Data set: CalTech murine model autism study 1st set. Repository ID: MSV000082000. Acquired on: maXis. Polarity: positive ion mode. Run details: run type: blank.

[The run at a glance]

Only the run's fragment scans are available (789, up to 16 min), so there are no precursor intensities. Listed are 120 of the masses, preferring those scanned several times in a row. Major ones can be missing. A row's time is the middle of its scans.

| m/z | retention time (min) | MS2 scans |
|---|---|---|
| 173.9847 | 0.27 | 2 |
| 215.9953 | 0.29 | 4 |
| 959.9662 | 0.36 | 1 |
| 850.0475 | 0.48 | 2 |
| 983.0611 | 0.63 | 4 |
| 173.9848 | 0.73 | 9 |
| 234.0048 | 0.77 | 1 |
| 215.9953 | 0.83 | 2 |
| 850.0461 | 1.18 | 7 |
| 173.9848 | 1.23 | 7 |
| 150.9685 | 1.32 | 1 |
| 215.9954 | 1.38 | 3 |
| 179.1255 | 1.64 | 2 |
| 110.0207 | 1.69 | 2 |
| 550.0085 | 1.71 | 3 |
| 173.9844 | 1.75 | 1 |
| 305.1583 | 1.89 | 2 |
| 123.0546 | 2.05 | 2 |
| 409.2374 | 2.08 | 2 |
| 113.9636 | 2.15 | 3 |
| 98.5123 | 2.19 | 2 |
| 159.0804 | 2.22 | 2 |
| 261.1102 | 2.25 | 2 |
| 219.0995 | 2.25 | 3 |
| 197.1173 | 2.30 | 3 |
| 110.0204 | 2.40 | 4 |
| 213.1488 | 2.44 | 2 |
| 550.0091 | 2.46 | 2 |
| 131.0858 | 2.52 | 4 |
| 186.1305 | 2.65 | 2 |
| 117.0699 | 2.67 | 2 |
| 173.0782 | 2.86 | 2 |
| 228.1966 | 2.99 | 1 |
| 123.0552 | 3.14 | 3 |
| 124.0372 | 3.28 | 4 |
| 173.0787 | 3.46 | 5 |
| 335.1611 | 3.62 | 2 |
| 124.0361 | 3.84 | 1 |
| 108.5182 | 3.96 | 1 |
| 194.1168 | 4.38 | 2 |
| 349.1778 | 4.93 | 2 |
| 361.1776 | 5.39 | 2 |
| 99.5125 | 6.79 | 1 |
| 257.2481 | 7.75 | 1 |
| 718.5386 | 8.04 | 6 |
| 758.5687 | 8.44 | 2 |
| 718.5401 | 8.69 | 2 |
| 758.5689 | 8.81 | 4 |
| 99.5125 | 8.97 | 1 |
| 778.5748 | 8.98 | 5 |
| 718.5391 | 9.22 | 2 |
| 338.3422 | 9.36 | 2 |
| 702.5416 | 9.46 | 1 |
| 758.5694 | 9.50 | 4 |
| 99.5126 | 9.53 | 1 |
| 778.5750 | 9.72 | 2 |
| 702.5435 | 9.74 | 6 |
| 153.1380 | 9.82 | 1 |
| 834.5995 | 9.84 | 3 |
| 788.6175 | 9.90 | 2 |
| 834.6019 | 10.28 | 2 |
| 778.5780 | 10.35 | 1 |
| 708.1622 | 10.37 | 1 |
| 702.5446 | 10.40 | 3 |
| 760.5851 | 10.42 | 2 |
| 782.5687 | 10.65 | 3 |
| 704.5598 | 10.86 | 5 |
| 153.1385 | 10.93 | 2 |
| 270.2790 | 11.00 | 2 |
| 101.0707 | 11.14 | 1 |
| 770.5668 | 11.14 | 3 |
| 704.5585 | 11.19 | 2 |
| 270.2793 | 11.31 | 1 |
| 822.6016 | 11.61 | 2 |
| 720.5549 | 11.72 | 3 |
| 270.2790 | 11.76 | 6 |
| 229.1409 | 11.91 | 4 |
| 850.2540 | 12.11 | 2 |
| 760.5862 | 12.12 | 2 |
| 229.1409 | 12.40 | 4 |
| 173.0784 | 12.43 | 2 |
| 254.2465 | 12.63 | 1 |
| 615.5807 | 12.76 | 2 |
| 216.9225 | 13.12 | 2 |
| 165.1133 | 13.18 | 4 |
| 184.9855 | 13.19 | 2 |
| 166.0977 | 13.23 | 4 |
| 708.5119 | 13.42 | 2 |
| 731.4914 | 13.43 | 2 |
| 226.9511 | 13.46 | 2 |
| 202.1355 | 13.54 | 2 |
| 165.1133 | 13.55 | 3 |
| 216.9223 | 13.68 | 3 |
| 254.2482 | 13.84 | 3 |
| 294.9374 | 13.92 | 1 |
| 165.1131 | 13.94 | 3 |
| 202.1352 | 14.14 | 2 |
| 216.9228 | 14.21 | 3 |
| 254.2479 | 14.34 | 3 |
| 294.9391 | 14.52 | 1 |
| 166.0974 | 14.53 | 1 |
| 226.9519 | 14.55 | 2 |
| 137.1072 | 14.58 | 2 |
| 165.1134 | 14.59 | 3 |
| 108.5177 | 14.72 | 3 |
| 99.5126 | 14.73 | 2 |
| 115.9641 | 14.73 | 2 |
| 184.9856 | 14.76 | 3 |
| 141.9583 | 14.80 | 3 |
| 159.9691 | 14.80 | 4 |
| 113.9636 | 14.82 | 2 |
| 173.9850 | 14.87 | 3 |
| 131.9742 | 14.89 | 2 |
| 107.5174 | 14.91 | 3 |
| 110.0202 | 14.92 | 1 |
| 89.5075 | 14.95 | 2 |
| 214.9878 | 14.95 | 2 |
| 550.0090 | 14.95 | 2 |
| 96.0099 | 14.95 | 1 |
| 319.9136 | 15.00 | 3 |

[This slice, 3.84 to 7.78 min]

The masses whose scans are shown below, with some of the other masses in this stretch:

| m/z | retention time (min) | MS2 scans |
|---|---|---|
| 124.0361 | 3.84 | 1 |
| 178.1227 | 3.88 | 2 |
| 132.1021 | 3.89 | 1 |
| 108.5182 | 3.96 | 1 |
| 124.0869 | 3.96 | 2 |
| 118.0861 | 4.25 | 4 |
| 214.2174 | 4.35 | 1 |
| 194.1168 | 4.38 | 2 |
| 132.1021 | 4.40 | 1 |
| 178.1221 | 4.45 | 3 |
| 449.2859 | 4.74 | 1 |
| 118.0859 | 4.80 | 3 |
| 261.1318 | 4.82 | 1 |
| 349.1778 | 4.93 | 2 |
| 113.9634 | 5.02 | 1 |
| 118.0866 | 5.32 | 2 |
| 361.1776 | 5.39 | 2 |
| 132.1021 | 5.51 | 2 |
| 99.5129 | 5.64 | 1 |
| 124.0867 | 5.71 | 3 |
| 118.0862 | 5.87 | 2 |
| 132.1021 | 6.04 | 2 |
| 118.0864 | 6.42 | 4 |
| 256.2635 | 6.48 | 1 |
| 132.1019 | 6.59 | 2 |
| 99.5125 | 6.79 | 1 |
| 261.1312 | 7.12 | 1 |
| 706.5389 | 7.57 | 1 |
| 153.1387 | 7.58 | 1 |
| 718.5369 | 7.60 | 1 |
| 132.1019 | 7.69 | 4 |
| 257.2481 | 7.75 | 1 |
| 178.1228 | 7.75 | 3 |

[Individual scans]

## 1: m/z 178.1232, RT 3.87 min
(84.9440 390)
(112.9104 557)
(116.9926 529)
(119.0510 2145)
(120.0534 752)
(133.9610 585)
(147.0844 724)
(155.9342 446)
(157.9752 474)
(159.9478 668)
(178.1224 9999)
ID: Composition C11H16NO+; not identified further. This scan alone may not settle the call.

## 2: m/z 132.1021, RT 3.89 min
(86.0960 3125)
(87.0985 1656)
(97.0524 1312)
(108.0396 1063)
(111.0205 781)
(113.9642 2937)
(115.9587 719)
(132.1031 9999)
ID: Precursor loses CH2O2 to 86.0960. No confident formula. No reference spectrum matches.

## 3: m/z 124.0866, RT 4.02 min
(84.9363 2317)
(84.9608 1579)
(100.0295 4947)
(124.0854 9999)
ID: Best ion formula, uncertain: C6H10N3+.

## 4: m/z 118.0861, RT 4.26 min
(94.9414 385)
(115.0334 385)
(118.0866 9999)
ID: Best ion formula, uncertain: C5H12NO2+. This scan alone may not settle the call.

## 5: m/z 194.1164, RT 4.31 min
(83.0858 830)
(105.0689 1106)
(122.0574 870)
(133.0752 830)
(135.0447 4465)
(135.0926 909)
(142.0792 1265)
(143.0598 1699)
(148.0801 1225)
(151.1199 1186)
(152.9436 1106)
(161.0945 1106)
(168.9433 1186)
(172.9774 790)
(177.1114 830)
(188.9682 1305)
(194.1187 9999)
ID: No confident formula. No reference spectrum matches.

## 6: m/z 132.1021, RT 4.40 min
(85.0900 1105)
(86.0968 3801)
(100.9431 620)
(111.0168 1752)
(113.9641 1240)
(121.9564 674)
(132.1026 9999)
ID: Composition C6H14NO2+; not identified further. This scan alone may not settle the call.

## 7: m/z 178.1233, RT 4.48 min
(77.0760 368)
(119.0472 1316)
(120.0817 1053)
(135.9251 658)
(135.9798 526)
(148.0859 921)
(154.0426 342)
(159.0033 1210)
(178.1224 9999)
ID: Best ion formula, uncertain: C11H16NO+. This scan alone may not settle the call.

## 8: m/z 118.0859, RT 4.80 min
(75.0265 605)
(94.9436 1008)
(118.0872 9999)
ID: Best ion formula, uncertain: C5H12NO2+. This scan alone may not settle the call.

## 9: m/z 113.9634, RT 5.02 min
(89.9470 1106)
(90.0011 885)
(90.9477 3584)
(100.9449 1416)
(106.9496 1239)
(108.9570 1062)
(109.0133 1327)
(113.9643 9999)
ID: Reads as iron adduct ion (FeC2H4NO+). (p = 0.96)

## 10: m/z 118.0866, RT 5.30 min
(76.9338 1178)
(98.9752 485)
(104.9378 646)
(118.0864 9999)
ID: Best ion formula, uncertain: C5H12NO2+. This scan alone may not settle the call.

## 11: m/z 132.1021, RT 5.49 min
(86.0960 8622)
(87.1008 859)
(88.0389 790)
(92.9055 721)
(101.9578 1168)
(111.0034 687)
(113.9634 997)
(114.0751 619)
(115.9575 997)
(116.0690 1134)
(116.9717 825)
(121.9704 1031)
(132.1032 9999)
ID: Precursor loses CH2O2 to 86.0960. Tentative formulas, best first: C6H14NO2+ 0.51. If right, neutral C6H13NO2, [M+H]+. Under C6H14NO2+: fragment formulas: 116.0690 C5H10NO2+, 88.0389 C3H6NO2+, 86.0960 C5H12N+. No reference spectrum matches.

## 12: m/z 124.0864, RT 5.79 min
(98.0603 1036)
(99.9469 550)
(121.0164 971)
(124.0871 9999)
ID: Best ion formula, uncertain: C6H10N3+.

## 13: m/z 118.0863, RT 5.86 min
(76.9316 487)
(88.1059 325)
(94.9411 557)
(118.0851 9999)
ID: Best ion formula, uncertain: C5H12NO2+.

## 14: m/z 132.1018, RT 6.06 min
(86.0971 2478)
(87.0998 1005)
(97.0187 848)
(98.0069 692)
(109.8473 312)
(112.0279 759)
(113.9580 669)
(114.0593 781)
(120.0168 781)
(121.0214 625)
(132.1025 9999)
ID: Ion C6H14NO2+, likely [M+H]+ of C6H13NO2; structure open.

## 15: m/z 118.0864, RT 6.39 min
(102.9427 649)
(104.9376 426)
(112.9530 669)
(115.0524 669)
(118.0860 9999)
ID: Best ion formula, uncertain: C5H12NO2+.

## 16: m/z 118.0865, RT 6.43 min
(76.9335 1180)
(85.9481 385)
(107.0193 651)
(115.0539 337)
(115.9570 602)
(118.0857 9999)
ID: Best ion formula, uncertain: C5H12NO2+. This scan alone may not settle the call.

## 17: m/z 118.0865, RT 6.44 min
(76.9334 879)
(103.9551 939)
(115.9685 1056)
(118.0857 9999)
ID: Best ion formula, uncertain: C5H12NO2+.

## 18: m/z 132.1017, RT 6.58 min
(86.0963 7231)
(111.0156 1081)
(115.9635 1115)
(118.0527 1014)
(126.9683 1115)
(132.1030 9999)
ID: Precursor loses CH2O2 to 86.0963. Tentative formulas, best first: C6H14NO2+ 0.14. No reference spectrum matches.

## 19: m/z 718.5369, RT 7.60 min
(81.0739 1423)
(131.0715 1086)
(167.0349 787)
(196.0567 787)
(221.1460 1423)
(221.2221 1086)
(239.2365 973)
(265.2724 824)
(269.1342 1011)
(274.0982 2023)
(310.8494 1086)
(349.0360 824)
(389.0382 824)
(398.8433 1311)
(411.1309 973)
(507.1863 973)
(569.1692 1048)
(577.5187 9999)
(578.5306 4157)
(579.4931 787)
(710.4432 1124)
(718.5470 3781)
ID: [M+H]+ of PE 34:1, C39H76NO8P (rule-based lipid annotation).
Assigned peaks: m/z 131.0715 C9H9N+•; m/z 239.2365 C16H31O+; m/z 577.5187 C37H69O4+; m/z 579.4931 C36H67O5+

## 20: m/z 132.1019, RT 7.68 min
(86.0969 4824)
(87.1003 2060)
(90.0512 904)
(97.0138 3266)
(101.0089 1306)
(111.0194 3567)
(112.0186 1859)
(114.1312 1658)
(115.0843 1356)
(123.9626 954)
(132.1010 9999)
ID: Ion C6H14NO2+, likely [M+H]+ of C6H13NO2; structure open.

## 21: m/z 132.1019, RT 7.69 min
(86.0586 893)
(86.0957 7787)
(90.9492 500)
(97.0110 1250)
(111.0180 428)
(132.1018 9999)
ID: Ion C6H14NO2+, likely [M+H]+ of C6H13NO2; structure open. (p = 0.97). Class: Carboxylic acids and derivatives.
Chance of each structure for C6H13NO2 [M+H]+: Leucine, CC(C)CC(N)C(=O)O: 0.09; Isoleucine, CCC(C)C(N)C(=O)O: 0.03; something else: 0.88
Assigned peaks: m/z 86.0586 C4H8NO+ (C2H6O lost); m/z 86.0957 C5H12N+ (CH2O2 lost); m/z 132.1018 C6H14NO2+ (precursor)

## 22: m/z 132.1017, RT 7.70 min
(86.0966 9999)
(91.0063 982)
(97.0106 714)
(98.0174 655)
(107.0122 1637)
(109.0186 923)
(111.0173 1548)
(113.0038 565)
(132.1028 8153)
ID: Ion C6H14NO2+, likely [M+H]+ of C6H13NO2; structure open. (p = 0.90). Class: Carboxylic acids and derivatives. This scan alone may not settle the call.
Chance of each structure for C6H13NO2 [M+H]+: Leucine, CC(C)CC(N)C(=O)O: 0.08; Isoleucine, CCC(C)C(N)C(=O)O: 0.03; something else: 0.89
Assigned peaks: m/z 86.0966 C5H12N+ (CH2O2 lost); m/z 132.1028 C6H14NO2+ (precursor)

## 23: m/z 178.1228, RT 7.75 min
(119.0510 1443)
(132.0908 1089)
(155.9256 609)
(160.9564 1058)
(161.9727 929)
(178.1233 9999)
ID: Composition C11H16NO+; not identified further. This scan alone may not settle the call.

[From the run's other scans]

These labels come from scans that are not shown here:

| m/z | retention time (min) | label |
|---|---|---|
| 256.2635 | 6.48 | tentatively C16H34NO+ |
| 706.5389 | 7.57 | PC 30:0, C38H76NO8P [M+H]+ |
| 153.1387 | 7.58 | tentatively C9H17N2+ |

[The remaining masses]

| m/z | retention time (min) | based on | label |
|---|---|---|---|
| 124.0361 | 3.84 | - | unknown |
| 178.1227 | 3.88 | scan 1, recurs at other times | probably C11H16NO+ (perhaps background, or a peak's tail) |
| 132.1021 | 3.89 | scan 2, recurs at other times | unknown (perhaps background, or a peak's tail) |
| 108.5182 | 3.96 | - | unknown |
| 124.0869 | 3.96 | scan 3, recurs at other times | tentatively C6H10N3+ (perhaps background, or a peak's tail) |
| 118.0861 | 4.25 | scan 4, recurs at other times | tentatively C5H12NO2+ (perhaps background, or a peak's tail) |
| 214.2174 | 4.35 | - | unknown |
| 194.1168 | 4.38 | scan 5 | unknown |
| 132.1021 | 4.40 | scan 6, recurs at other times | probably C6H14NO2+ (perhaps background, or a peak's tail) |
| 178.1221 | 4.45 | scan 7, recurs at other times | tentatively C11H16NO+ (perhaps background, or a peak's tail) |
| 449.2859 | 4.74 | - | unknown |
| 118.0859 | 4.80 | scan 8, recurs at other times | tentatively C5H12NO2+ (perhaps background, or a peak's tail) |
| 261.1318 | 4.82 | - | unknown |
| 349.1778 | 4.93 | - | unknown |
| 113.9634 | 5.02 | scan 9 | probably an iron adduct ion |
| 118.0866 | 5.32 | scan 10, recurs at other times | tentatively C5H12NO2+ (perhaps background, or a peak's tail) |
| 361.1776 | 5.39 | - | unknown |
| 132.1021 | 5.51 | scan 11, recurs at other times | unknown (perhaps background, or a peak's tail) |
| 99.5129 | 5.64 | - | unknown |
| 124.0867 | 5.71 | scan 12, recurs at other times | tentatively C6H10N3+ (perhaps background, or a peak's tail) |
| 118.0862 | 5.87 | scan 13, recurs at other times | tentatively C5H12NO2+ (perhaps background, or a peak's tail) |
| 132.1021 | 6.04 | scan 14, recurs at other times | probably C6H13NO2 [M+H]+ (perhaps background, or a peak's tail) |
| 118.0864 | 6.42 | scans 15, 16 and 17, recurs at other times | tentatively C5H12NO2+ (perhaps background, or a peak's tail) |
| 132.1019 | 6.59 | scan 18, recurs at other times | unknown (perhaps background, or a peak's tail) |
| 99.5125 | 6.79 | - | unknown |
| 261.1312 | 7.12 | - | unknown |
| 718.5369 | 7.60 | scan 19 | PE 34:1, C39H76NO8P [M+H]+ |
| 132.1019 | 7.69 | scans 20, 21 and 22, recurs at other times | probably C6H13NO2 [M+H]+ (perhaps background, or a peak's tail) |
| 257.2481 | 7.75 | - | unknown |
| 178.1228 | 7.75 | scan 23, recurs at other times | probably C11H16NO+ (perhaps background, or a peak's tail) |